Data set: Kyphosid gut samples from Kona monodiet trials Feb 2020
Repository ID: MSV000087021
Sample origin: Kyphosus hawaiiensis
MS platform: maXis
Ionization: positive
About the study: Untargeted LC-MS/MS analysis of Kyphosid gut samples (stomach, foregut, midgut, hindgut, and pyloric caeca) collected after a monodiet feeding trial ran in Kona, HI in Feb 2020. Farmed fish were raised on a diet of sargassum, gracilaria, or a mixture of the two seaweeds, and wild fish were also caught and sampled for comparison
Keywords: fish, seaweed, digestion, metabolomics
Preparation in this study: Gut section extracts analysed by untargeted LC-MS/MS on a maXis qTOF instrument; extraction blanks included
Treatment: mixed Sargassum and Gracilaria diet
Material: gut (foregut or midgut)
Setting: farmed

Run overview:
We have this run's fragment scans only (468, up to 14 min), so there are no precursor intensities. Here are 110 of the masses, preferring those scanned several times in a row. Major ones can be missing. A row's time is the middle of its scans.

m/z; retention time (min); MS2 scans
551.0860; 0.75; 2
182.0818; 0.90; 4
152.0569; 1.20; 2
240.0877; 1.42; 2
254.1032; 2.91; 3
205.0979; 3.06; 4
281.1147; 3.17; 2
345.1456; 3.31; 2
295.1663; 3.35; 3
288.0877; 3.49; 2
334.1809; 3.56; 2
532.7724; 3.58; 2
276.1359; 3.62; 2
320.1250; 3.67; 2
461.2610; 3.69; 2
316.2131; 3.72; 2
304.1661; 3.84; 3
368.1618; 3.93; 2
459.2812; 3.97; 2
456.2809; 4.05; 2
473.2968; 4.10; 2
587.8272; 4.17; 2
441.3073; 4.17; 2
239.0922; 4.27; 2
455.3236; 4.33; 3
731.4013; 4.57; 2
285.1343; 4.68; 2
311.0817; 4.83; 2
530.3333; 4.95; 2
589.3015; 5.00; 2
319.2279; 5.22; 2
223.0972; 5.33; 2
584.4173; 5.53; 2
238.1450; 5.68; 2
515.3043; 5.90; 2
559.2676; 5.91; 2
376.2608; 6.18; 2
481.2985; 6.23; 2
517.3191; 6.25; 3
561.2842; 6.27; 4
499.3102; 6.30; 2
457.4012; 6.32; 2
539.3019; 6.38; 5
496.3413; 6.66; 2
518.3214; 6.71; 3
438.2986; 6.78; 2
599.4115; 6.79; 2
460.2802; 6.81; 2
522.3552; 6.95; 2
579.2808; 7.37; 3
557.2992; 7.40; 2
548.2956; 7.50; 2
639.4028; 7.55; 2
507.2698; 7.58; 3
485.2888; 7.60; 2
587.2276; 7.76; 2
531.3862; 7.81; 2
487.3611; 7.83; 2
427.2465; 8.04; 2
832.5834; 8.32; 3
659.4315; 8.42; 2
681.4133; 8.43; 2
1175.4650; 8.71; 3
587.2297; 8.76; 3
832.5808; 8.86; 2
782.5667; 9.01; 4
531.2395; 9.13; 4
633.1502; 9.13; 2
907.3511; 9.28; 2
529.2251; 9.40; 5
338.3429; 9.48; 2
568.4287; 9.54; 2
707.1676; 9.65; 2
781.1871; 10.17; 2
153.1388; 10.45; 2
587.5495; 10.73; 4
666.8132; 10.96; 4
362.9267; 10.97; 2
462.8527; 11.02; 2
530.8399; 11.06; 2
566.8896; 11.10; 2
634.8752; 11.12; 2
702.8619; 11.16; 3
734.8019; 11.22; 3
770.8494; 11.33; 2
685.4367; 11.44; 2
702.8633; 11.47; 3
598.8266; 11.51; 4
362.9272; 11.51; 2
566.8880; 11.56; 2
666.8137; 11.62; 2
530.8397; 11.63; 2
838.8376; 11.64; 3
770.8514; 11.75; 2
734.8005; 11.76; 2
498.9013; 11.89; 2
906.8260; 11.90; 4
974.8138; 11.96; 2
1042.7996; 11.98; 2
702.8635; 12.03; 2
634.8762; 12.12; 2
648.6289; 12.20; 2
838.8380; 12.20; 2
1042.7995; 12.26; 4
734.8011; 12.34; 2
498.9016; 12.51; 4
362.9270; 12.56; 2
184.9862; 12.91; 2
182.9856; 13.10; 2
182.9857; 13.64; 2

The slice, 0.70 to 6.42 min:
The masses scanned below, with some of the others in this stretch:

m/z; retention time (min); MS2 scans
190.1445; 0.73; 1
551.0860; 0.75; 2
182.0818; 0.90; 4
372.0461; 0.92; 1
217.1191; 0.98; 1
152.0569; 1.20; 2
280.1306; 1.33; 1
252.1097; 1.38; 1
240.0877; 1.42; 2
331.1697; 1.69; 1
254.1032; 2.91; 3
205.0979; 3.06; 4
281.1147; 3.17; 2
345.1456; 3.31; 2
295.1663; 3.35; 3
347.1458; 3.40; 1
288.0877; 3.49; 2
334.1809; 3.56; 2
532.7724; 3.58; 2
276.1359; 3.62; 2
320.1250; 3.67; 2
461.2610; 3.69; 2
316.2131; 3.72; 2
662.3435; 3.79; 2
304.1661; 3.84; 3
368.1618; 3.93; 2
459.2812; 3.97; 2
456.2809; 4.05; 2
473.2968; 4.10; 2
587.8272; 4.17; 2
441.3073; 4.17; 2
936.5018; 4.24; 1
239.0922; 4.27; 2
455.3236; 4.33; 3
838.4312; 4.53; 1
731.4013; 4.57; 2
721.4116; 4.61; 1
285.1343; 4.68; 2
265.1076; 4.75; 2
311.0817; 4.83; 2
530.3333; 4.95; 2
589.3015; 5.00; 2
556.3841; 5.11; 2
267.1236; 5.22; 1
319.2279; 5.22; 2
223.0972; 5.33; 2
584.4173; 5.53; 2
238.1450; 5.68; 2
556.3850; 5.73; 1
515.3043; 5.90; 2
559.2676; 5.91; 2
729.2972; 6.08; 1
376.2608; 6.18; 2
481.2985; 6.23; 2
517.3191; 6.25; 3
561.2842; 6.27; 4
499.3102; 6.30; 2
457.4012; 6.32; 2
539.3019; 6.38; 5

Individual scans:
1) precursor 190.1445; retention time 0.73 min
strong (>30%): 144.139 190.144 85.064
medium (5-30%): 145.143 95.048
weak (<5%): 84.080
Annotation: Neutral losses: CH2O2 to 144.139. Fragment formulas: 144.139 C8H18NO+, 85.064 C5H9O+. Likely formula C9H19NO3 ([M+H]+, ion C9H20NO3+).

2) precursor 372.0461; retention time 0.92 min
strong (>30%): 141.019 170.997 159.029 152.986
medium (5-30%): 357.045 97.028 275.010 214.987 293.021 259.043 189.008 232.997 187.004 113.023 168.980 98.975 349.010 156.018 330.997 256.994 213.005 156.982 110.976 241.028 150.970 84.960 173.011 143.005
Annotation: By mass alone: 159.029 C6H7O5+, 141.019 C6H5O4+, 113.023 C5H5O3+, 97.028 C5H5O2+.

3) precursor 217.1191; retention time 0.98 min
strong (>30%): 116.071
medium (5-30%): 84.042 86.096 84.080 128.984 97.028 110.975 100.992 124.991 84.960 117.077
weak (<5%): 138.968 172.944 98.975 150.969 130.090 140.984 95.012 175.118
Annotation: Likely formula C9H16N2O4 ([M+H]+, ion C9H17N2O4+). A better scan would help confirm this.

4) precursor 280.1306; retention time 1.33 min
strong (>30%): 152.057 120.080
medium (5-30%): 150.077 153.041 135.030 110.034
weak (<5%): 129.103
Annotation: Fragments: 120.080 C8H10N+, 110.034 C4H4N3O+. Composition C13H18N3O4+; not identified further.

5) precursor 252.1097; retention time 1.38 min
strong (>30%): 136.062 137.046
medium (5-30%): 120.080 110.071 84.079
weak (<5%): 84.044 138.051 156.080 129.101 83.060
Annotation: [M+H]+ of C10H13N5O3; best candidate, uncertain: Deoxyadenosine, Nc1ncnc2c1ncn2C1CC(O)C(CO)O1.
Chance of each structure for C10H13N5O3 [M+H]+: Deoxyadenosine, Nc1ncnc2c1ncn2C1CC(O)C(CO)O1 0.57; 5'-deoxyadenosine, CC1OC(n2cnc3c(N)ncnc32)C(O)C1O 0.04; cordycepin, Nc1ncnc2c1ncn2C1OC(CO)CC1O 0.04; something else 0.35

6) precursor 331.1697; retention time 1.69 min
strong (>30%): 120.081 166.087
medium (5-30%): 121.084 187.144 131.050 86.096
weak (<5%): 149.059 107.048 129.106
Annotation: By mass alone: 120.081 C8H10N+, 86.096 C5H12N+.

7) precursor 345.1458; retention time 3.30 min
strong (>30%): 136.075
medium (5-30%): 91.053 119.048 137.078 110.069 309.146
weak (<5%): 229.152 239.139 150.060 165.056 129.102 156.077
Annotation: [M+H]+ of C18H20N2O5; a weak lead is Tyr-Tyr, NC(Cc1ccc(O)cc1)C(=O)NC(Cc1ccc(O)cc1)C(=O)O or something close to it. Likely class: Carboxylic acids and derivatives.

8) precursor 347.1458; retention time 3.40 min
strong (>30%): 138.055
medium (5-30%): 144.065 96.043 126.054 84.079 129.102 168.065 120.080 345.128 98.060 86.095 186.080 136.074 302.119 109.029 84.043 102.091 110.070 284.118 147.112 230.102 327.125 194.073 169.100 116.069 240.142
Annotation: Neutral losses: C8H13NO5 to 144.065. Assigned product ions: 168.065 C8H10NO3+, 144.065 C6H10NO3+, 138.055 C7H8NO2+, 129.102 C6H13N2O+. [M+H-H2O]+ of C14H24N2O9; probably (NAM)-A, CC(=O)NC1C(O)OC(CO)C(O)C1OC(C)C(=O)NC(C)C(=O)O or a near isomer.
Chance of each structure for C14H24N2O9 [M+H-H2O]+: (NAM)-A, CC(=O)NC1C(O)OC(CO)C(O)C1OC(C)C(=O)NC(C)C(=O)O 0.48; something else 0.52

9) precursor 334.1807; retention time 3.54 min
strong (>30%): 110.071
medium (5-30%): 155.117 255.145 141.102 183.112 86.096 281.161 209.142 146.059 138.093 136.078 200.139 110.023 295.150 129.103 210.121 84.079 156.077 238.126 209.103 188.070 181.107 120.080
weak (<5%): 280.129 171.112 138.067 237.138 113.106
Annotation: Likely formula C14H27N3O4S ([M+H]+, ion C14H28N3O4S+). A better scan would help confirm this.
Chance of each structure for C14H27N3O4S [M+H]+: Ala-Ile-Met, CCC(C)C(NC(=O)C(C)N)C(=O)NC(CCSC)C(=O)O 0.29; Ala-Leu-Met, CSCCC(NC(=O)C(CC(C)C)NC(=O)C(C)N)C(=O)O 0.07; something else 0.64

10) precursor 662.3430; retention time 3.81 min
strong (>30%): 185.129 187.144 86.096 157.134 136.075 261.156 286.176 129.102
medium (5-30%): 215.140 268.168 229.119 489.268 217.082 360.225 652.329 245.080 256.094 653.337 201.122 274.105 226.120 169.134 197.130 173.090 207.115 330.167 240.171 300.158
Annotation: By mass alone: 157.134 C8H17N2O+, 129.102 C6H13N2O+, 86.096 C5H12N+.

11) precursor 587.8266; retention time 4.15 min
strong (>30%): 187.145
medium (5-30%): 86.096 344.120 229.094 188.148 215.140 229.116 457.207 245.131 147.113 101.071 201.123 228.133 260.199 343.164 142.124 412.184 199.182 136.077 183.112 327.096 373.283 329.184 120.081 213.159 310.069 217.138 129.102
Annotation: By mass alone: 147.113 C6H15N2O2+, 129.102 C6H13N2O+, 120.081 C8H10N+, 101.071 C4H9N2O+, 86.096 C5H12N+.

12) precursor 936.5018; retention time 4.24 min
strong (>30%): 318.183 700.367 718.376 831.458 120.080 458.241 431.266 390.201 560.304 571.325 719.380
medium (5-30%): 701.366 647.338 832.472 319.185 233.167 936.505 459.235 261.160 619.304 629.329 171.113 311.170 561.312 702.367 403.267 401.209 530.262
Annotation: By mass alone: 171.113 C8H15N2O2+, 120.080 C8H10N+.

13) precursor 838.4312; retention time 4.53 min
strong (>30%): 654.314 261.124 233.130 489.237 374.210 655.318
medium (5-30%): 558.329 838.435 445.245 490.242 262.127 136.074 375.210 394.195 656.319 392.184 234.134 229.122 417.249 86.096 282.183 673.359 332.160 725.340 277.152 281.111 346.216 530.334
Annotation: By mass alone: 86.096 C5H12N+.

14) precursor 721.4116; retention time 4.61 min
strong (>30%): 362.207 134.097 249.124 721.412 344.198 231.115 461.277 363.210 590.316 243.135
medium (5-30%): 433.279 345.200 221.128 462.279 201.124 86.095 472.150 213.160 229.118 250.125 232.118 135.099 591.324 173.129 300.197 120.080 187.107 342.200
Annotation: Best ion formula, uncertain: C35H57N6O10+.

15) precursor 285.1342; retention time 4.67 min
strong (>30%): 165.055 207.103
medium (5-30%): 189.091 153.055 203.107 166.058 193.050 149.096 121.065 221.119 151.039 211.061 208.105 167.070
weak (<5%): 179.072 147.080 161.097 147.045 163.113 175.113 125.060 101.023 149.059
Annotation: Fragments: 203.107 C13H15O2+, 189.091 C12H13O2+, 165.055 C9H9O3+, 153.055 C8H9O3+, 149.096 C10H13O+, 121.065 C8H9O+. [M+H]+ of C14H20O6; best candidate, uncertain: Cc1c(CCCC(C)O)oc(CCC(=O)O)c1C(=O)O.
Chance of each structure for C14H20O6 [M+H]+: Cc1c(CCCC(C)O)oc(CCC(=O)O)c1C(=O)O 0.57; something else 0.43

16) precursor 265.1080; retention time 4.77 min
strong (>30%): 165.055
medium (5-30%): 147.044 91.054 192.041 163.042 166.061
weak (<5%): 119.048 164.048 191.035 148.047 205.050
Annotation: Fragment formulas: 165.055 C9H9O3+, 147.044 C9H7O2+. Likely formula C14H16O5 ([M+H]+, ion C14H17O5+).

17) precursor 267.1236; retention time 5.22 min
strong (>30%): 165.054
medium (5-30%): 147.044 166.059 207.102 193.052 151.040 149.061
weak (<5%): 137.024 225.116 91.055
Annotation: Tentative formulas, best first: C14H19O5+ 0.67. The first would be C14H18O5 as [M+H]+.

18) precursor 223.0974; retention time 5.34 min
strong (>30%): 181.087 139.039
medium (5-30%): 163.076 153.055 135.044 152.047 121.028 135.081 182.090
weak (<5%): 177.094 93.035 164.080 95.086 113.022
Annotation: Neutral losses: C2H2O to 181.087, C2H4O2 to 163.076. Assigned ions: 181.087 C10H13O3+, 163.076 C10H11O2+, 153.055 C8H9O3+, 139.039 C7H7O3+, 135.044 C8H7O2+, 121.028 C7H5O2+. Composition C12H15O4+; not identified further.

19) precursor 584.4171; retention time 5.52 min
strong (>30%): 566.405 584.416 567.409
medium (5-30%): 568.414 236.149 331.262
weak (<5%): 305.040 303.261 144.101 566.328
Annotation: Neutral losses: H2O to 566.405. Fragment formulas: 566.405 C32H56NO7+, 331.262 C22H35O2+, 236.149 C10H22NO5+, 144.101 C7H14NO2+. Likely formula C32H57NO8 ([M+H]+, ion C32H58NO8+).

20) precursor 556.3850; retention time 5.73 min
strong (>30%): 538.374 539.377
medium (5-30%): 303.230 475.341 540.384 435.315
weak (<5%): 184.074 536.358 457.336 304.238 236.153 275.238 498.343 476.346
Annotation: Neutral losses: H2O to 538.374. Peaks explained: 538.374 C30H52NO7+, 475.341 C29H47O5+. Best ion formula, uncertain: C30H54NO8+.

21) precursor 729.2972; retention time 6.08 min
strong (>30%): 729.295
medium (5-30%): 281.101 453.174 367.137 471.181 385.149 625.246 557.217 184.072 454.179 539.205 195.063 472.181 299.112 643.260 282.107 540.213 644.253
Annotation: Tentative formulas, best first: C28H50N4O16P+ 0.22.

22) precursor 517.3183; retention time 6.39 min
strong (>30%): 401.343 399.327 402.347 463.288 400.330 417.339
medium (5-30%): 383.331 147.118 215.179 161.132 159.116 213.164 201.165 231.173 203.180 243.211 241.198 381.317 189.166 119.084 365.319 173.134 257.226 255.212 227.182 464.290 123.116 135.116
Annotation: Assigned product ions: 463.288 C27H43O4S+, 417.339 C24H49O3S+, 401.343 C24H49O2S+, 399.327 C24H47O2S+, 215.179 C16H23+, 161.132 C12H17+. Likely formula C27H48O7S ([M+H]+, ion C27H49O7S+).

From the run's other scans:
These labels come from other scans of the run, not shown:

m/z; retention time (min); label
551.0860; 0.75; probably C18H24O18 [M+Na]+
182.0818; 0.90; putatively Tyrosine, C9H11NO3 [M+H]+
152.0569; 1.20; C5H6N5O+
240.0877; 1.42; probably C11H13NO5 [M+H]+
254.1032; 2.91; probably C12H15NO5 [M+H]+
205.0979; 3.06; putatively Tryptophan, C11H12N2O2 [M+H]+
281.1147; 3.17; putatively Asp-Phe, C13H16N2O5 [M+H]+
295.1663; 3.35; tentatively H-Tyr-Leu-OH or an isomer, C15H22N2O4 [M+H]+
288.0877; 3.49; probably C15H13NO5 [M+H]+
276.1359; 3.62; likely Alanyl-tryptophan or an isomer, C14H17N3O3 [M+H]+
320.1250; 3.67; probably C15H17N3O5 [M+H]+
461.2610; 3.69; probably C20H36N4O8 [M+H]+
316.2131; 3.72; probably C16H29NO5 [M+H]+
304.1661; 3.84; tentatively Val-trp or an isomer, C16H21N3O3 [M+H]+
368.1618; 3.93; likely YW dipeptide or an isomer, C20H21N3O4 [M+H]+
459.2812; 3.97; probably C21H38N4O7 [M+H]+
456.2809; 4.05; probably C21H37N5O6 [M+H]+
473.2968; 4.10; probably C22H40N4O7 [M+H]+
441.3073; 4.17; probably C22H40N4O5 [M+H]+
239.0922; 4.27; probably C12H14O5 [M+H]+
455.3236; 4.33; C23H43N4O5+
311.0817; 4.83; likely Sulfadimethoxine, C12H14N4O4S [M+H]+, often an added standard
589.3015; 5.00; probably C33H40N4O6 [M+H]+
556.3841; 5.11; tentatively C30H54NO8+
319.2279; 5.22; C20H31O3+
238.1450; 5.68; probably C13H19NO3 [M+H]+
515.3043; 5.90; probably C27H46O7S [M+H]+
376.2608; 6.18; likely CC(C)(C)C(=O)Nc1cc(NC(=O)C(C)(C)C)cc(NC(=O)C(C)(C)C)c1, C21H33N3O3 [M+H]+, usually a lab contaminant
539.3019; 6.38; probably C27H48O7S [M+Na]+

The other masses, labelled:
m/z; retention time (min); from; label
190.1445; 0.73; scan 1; probably C9H19NO3 [M+H]+
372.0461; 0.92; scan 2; unassigned
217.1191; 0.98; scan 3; probably C9H16N2O4 [M+H]+
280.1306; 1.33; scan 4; probably C13H18N3O4+
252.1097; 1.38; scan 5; tentatively Deoxyadenosine, C10H13N5O3 [M+H]+
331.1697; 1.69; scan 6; unassigned
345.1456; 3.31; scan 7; tentatively Tyr-Tyr or an isomer, C18H20N2O5 [M+H]+
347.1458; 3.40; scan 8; likely (NAM)-A or an isomer, C14H24N2O9 [M+H-H2O]+
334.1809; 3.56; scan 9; probably C14H27N3O4S [M+H]+
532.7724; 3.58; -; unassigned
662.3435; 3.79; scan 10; unassigned
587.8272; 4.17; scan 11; unassigned
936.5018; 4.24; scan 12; unassigned
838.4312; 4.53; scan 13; unassigned
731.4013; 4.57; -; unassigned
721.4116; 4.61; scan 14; tentatively C35H57N6O10+
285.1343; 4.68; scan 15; tentatively Cc1c(CCCC(C)O)oc(CCC(=O)O)c1C(=O)O, C14H20O6 [M+H]+
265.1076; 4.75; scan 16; probably C14H16O5 [M+H]+
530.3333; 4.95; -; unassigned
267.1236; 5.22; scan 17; unassigned
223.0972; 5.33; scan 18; C12H15O4+
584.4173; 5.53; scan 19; probably C32H57NO8 [M+H]+
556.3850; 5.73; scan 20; tentatively C30H54NO8+
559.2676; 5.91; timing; probably [M+2Na-H]+ of the molecule that gives 515.3043 (C27H46O7S)
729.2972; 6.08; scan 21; unassigned
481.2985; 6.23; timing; probably [M+H-2H2O]+ of the molecule that gives 517.3191 (C27H48O7S)
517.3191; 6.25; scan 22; probably C27H48O7S [M+H]+
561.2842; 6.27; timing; probably [M+2Na-H]+ of the molecule that gives 517.3191 (C27H48O7S)
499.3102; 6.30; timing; probably [M+H-H2O]+ of the molecule that gives 517.3191 (C27H48O7S)
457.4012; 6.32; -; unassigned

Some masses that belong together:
- At 5.90 min, 2 masses probably come from one molecule, C27H46O7S: 515.3043 [M+H]+ and 559.2676 [M+2Na-H]+.
- At 6.25 min, 4 masses probably come from one molecule, C27H48O7S: 517.3191 [M+H]+, 499.3102 [M+H-H2O]+, 481.2985 [M+H-2H2O]+ and 561.2842 [M+2Na-H]+.